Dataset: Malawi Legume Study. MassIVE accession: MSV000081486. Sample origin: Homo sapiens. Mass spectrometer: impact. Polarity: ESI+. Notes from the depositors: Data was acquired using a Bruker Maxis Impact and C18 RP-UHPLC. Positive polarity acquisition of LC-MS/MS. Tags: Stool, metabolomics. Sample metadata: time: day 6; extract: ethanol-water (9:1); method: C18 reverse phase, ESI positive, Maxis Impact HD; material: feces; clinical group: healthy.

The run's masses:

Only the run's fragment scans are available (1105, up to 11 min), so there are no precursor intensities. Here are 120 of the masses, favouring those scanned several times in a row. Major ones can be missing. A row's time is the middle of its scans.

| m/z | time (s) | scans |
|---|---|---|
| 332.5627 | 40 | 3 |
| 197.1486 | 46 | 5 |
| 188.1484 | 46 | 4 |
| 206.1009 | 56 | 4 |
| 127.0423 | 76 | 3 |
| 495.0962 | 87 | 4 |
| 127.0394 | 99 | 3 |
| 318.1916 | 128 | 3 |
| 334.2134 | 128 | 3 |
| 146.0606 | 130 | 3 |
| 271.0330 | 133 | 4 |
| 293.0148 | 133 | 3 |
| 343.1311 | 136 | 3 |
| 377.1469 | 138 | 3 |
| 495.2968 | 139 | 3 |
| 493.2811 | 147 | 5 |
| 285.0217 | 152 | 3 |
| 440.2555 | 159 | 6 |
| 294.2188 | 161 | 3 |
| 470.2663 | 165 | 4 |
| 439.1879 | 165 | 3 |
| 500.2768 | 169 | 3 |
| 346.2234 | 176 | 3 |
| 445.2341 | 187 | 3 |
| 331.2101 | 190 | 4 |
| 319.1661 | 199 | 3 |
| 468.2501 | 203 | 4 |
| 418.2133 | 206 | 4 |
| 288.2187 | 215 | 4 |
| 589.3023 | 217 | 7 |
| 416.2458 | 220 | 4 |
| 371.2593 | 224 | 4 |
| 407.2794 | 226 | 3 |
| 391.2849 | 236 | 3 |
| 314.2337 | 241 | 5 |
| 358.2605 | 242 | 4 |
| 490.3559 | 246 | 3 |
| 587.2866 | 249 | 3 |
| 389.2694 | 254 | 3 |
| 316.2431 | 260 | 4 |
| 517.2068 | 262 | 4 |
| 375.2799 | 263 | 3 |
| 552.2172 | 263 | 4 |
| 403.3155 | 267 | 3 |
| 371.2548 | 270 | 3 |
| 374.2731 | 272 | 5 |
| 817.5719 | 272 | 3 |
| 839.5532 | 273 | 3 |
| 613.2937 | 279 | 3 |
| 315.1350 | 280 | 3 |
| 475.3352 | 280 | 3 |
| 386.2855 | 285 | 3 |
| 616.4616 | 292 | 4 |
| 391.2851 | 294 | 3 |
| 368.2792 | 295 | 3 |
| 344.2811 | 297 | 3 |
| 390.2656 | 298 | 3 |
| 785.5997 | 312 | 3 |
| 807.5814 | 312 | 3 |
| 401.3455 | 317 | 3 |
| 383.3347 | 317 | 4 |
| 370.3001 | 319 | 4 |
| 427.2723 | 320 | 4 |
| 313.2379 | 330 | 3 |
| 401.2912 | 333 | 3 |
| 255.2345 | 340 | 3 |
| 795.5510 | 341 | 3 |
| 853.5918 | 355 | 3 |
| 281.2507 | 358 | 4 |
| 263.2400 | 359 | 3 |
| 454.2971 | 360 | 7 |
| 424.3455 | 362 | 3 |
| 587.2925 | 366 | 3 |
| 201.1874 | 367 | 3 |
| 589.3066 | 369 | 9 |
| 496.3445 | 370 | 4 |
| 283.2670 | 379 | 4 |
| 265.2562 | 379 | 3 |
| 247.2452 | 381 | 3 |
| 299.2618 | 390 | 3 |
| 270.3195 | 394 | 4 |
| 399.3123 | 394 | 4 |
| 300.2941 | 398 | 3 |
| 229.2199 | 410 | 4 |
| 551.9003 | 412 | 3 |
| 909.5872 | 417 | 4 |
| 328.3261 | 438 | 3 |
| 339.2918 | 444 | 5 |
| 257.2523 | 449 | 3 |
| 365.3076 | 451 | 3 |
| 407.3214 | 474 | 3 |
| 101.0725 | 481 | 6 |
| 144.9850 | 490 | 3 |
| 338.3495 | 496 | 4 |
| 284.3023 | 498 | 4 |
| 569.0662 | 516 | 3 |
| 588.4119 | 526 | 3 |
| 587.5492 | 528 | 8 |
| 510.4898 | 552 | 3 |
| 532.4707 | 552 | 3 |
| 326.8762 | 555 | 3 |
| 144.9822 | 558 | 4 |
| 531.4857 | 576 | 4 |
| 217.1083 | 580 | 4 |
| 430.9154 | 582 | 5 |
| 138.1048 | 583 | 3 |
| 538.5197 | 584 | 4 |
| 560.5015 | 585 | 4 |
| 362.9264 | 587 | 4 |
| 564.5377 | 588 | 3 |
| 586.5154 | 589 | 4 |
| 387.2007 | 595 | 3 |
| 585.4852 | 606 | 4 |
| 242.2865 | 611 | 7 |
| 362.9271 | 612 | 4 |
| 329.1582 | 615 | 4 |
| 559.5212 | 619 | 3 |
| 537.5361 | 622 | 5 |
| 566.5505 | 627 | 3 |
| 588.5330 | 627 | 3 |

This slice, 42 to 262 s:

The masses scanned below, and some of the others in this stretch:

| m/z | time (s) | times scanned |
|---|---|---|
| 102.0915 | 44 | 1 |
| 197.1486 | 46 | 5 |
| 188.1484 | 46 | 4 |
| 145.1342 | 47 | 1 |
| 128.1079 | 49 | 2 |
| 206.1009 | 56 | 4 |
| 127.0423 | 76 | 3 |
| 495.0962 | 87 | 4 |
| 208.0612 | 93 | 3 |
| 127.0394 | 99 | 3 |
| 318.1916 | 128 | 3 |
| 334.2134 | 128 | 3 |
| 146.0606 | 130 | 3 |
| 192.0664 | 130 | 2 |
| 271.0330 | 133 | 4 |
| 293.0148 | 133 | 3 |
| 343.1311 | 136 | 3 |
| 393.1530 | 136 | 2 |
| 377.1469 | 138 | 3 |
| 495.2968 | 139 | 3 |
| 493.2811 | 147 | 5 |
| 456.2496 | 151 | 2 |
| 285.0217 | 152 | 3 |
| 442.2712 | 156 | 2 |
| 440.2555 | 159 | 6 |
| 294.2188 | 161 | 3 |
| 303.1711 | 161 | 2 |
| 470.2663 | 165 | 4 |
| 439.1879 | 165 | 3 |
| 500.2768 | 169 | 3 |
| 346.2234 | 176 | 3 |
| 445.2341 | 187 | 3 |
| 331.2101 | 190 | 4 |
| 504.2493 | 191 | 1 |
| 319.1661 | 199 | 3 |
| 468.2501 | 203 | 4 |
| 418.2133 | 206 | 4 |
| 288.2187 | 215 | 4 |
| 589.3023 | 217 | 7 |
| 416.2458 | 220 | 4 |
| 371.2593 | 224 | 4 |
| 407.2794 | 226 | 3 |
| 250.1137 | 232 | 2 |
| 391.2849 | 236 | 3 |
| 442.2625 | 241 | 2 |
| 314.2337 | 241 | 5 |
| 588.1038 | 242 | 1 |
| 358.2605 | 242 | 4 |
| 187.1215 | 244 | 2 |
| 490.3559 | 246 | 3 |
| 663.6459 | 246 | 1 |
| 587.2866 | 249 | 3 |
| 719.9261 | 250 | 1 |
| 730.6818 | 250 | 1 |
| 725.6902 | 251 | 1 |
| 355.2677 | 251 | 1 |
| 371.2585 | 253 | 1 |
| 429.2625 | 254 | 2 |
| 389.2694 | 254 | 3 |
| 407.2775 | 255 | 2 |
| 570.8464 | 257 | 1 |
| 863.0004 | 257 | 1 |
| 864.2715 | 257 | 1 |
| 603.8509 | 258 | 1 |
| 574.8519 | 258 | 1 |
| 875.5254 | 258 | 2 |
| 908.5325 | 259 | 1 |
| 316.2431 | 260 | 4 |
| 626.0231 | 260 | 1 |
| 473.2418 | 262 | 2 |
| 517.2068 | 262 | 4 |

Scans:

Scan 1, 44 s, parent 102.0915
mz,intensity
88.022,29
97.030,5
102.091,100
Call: Ion formula probably C5H12NO+. This scan alone may not settle the call.

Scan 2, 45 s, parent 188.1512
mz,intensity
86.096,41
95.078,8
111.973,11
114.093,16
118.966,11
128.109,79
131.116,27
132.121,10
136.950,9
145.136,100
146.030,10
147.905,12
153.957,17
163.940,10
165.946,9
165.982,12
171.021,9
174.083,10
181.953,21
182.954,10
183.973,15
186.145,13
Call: Unassigned.

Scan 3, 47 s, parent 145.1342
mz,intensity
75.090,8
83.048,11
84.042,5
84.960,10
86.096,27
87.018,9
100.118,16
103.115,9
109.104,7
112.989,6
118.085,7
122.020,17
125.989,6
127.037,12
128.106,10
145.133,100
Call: Assigned product ions: 128.106 C7H14NO+, 86.096 C5H12N+. Ion formula probably C7H17N2O+.

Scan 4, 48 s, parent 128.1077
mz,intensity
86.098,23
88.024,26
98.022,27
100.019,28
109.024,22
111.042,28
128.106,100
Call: Precursor loses C2H2O to 86.098. Ion formula probably C7H14NO+.

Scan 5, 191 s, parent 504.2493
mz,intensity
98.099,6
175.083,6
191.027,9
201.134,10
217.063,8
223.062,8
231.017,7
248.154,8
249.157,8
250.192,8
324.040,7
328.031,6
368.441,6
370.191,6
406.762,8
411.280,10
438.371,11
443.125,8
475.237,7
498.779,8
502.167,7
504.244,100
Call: Ion formula probably C27H35N3NaO5+. This ion alone may not settle the call.

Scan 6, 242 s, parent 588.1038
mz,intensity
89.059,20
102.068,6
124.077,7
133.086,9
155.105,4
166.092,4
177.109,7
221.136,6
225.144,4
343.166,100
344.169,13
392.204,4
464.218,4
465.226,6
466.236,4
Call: By mass alone: 89.059 C4H9O2+. Commonly read as 89.059 (polyethylene glycol unit), though other structures fit. Tentative formulas, best first: C27H21F3N3O7S+, score 0.27.

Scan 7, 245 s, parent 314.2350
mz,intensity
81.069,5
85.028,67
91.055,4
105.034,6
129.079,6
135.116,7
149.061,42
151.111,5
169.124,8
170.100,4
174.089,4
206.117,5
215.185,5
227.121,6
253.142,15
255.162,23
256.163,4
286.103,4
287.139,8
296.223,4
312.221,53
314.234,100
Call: Precursor loses C3H9N to 255.162. Ion formula probably C17H32NO4+. This scan alone may not settle the call.

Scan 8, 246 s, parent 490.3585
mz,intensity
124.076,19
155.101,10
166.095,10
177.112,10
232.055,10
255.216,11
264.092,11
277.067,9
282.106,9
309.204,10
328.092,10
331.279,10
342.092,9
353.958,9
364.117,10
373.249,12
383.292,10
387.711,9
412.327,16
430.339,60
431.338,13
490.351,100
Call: Precursor loses C2H4O2 to 430.339.

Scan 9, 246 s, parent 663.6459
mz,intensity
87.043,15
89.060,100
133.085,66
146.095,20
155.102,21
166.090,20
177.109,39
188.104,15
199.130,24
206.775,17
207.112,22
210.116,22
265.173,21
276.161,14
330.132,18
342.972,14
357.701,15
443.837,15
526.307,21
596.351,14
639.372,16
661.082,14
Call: By mass alone: 89.060 C4H9O2+, 87.043 C4H7O2+. Commonly read as 89.060 (polyethylene glycol unit), though other structures fit.

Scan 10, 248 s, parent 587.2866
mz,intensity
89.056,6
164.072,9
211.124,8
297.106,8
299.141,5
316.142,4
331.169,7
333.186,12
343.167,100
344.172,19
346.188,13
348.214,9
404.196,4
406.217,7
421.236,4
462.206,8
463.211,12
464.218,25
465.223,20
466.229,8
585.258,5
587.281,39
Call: Fragment formulas: 464.218 C26H30N3O5+, 463.211 C28H31O6+. Likely formula C33H38N4O6 ([M+H]+, ion C33H39N4O6+).
Candidates for C33H38N4O6 [M+H]+, with the chance of each: C=CC1=C(C)C(Cc2[nH]c(C=c3[nH]c(=CC4=NC(=O)C(C)C4=CC)c(C)c3CCC(=O)O)c(CCC(=O)O)c2C)NC1=O, p=7%; Phycourobilin, C=CC1=C(C)C(CC2=NC(=Cc3[nH]c(CC4NC(=O)C(C)=C4C=C)c(C)c3CCC(=O)O)C(CCC(=O)O)=C2C)NC1=O, p=7%; not listed, p=86%

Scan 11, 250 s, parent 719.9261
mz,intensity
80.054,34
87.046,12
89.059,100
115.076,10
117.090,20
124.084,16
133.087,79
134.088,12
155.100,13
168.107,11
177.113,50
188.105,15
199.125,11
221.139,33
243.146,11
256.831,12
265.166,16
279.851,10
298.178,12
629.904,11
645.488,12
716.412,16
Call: By mass alone: 115.076 C6H11O2+, 89.059 C4H9O2+. Commonly read as 89.059 (polyethylene glycol unit), though other structures fit.

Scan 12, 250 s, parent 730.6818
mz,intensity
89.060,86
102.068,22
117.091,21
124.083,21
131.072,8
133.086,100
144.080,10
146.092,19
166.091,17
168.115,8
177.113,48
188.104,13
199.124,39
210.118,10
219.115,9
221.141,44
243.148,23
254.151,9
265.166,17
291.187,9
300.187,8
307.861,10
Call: By mass alone: 89.060 C4H9O2+. Commonly read as 89.060 (polyethylene glycol unit), though other structures fit.

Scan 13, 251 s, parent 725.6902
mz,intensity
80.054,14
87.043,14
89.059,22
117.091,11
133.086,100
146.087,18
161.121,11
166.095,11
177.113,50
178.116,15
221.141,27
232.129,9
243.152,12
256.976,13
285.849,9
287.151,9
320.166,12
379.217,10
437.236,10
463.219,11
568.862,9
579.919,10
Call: By mass alone: 89.059 C4H9O2+, 87.043 C4H7O2+. Commonly read as 89.059 (polyethylene glycol unit), though other structures fit.

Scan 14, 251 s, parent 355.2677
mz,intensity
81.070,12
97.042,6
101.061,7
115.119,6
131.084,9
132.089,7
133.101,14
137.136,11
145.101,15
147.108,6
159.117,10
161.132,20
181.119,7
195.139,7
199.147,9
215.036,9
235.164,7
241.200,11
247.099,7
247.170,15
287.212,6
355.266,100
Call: By mass alone: 145.101 C11H13+, 133.101 C10H13+, 81.070 C6H9+.

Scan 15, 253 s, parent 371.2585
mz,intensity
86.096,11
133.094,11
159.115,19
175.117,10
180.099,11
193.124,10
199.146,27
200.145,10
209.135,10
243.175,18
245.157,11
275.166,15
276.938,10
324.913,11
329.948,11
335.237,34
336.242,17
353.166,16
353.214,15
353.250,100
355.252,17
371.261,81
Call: Precursor loses 2 H2O to 335.237. By mass alone: 86.096 C5H12N+.

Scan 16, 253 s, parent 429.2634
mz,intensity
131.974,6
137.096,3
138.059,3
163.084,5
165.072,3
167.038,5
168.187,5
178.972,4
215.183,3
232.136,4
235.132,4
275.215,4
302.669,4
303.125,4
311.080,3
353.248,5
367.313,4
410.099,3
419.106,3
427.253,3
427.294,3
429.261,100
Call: Ion formula probably C24H38NaO5+. This scan alone may not settle the call.

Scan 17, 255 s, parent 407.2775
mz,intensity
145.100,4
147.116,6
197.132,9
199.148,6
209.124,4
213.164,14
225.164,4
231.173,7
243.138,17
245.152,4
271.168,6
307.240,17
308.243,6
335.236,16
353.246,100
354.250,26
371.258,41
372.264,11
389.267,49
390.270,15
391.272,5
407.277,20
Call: Losses: H4O2 (two waters) to 371.258. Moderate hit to 3-alpha-7-beta-12-keto, CC(CCC(=O)O)C1CCC2C3C(O)CC4CC(O)CCC4(C)C3CC(=O)C12C; C24H38O5 as [M+H]+. The formula is firmer than the structure. Alternative with the same formula: 7-Ketodeoxycholic acid (CC(CCC(=O)O)C1CCC2C3C(=O)CC4CC(O)CCC4(C)C3CC(O)C12C). Class: Lipids and lipid-like molecules / Steroids and steroid derivatives.

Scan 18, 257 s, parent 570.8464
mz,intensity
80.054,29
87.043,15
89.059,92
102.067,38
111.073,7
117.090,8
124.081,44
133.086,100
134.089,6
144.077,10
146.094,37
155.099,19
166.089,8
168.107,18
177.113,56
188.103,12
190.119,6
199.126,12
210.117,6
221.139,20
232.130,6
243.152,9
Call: By mass alone: 89.059 C4H9O2+, 87.043 C4H7O2+. Commonly read as 89.059 (polyethylene glycol unit), though other structures fit.

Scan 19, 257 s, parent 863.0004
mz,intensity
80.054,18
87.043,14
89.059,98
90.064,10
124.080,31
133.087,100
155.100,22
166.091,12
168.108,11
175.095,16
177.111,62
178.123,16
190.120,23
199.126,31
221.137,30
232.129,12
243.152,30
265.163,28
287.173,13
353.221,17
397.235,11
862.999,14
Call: By mass alone: 133.087 C6H13O3+, 89.059 C4H9O2+. Commonly read as 133.087 (polyethylene glycol unit), 89.059 (polyethylene glycol unit), though other structures fit.

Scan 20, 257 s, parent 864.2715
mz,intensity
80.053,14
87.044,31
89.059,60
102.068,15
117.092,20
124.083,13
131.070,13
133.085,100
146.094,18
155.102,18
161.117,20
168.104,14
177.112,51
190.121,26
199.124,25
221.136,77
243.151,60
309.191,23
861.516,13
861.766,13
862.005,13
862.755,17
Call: By mass alone: 89.059 C4H9O2+, 87.044 C4H7O2+. Commonly read as 89.059 (polyethylene glycol unit), though other structures fit.

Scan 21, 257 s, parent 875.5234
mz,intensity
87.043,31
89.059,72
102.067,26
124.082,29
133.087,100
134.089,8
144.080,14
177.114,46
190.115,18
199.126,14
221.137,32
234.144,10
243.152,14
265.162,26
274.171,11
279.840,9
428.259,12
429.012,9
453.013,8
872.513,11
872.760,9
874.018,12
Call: By mass alone: 89.059 C4H9O2+, 87.043 C4H7O2+. Commonly read as 89.059 (polyethylene glycol unit), though other structures fit.

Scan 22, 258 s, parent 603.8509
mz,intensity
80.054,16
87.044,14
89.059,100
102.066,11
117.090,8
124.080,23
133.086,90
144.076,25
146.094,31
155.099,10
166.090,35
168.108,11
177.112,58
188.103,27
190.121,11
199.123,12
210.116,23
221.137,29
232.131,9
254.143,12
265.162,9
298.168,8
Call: By mass alone: 89.059 C4H9O2+, 87.044 C4H7O2+. Commonly read as 89.059 (polyethylene glycol unit), though other structures fit.

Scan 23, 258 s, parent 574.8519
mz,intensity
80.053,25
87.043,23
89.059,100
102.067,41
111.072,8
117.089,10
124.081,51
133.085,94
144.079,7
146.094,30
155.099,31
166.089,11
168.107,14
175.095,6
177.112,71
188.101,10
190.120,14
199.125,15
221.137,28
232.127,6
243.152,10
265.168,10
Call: By mass alone: 89.059 C4H9O2+, 87.043 C4H7O2+. Commonly read as 89.059 (polyethylene glycol unit), though other structures fit.

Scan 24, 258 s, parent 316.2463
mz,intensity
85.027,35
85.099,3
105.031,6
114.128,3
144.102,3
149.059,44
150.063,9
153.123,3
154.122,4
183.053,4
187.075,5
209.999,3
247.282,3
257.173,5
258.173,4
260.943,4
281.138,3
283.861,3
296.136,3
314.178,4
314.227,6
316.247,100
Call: Precursor loses C3H9N to 257.173. Ion formula C17H34NO4+; adduct and structure open. This scan alone may not settle the call.

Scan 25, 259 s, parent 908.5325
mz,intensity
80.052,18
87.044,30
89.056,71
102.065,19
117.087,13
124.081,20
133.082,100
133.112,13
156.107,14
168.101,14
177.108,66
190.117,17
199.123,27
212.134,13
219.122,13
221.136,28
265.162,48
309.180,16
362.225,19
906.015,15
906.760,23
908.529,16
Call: Ion formula probably C48H78NO15+. This scan alone may not settle the call. Some main peaks are unassigned, so the spectrum may be mixed.

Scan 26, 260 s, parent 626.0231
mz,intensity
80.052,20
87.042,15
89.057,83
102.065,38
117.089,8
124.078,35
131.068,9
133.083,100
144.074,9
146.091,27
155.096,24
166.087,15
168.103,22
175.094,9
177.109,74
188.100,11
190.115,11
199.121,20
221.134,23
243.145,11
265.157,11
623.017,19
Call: By mass alone: 168.103 C9H14NO2+, 102.065 C3H8N3O+.

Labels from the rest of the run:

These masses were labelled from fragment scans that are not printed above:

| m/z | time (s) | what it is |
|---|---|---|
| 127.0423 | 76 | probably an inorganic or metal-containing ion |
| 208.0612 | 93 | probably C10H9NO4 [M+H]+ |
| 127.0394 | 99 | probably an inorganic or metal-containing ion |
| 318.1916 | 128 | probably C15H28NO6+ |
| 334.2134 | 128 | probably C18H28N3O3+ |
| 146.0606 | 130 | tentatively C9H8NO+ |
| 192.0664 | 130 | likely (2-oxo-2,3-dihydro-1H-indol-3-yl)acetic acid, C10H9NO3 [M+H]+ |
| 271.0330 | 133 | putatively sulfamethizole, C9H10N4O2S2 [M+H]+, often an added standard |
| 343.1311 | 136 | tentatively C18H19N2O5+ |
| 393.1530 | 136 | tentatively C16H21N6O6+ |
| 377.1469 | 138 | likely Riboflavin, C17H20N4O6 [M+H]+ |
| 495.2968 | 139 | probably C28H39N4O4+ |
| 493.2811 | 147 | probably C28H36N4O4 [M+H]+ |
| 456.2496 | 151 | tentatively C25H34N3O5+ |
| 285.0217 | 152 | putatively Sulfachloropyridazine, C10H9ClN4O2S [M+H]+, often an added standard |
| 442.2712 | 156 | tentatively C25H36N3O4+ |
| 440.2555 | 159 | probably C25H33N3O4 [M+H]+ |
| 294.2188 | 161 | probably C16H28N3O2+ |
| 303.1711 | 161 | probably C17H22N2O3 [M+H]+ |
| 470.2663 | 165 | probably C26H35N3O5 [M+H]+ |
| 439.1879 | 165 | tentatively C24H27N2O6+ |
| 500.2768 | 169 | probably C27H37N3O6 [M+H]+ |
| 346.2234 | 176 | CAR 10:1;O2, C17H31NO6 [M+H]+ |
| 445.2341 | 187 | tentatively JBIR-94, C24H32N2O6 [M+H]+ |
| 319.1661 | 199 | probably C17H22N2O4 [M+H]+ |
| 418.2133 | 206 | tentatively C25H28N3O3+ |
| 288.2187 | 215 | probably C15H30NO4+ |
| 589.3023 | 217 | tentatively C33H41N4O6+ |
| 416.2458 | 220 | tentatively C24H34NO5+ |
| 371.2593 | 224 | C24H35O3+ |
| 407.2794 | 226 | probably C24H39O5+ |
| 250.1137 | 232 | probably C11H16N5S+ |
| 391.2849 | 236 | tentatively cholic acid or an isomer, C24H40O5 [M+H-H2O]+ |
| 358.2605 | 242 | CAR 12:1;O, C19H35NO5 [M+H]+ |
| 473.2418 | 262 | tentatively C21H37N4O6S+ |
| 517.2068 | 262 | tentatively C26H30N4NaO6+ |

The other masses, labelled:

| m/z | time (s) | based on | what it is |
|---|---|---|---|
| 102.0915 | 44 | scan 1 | tentatively C5H12NO+ |
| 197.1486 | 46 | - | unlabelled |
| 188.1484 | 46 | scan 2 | unlabelled |
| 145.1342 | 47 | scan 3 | tentatively C7H17N2O+ |
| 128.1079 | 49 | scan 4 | tentatively C7H14NO+ |
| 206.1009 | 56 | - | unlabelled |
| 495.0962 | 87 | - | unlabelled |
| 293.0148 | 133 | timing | probably [M+Na]+ of the molecule that gives 271.0330 (putatively sulfamethizole), often an added standard |
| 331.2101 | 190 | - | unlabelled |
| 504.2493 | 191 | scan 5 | tentatively C27H35N3NaO5+ |
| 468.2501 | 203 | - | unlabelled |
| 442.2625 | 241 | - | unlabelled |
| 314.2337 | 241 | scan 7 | tentatively C17H32NO4+ |
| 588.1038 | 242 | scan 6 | unlabelled |
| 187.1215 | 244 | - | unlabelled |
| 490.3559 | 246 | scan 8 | unlabelled |
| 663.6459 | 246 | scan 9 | unlabelled |
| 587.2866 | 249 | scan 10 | probably C33H38N4O6 [M+H]+ |
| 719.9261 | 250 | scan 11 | unlabelled |
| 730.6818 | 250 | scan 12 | unlabelled |
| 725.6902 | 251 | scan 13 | unlabelled |
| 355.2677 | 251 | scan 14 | unlabelled |
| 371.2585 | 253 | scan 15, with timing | probably [M+H-2H2O]+ of the molecule that gives 407.2775 (tentatively 3-alpha-7-beta-12-keto or an isomer) |
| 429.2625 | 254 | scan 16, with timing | probably [M+Na]+ of the molecule that gives 407.2775 (tentatively 3-alpha-7-beta-12-keto or an isomer) |
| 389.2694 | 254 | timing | probably [M+H-H2O]+ of the molecule that gives 407.2775 (tentatively 3-alpha-7-beta-12-keto or an isomer) |
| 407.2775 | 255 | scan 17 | tentatively 3-alpha-7-beta-12-keto or an isomer, C24H38O5 [M+H]+ |
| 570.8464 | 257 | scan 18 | unlabelled |
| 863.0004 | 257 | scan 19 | unlabelled |
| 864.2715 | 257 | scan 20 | unlabelled |
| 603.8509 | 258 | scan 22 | unlabelled |
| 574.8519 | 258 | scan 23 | unlabelled |
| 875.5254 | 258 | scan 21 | unlabelled |
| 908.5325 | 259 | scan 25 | tentatively C48H78NO15+ (the spectrum may be mixed) |
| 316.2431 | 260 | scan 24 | probably C17H34NO4+ |
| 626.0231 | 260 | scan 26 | unlabelled |

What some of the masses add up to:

- At 133 s, 2 masses probably come from one molecule, putatively sulfamethizole (C9H10N4O2S2), often an added standard: 271.0330 [M+H]+ and 293.0148 [M+Na]+.
- At 255 s, 4 masses probably come from one molecule, tentatively 3-alpha-7-beta-12-keto or an isomer (C24H38O5): 407.2775 [M+H]+, 429.2625 [M+Na]+, 389.2694 [M+H-H2O]+ and 371.2585 [M+H-2H2O]+.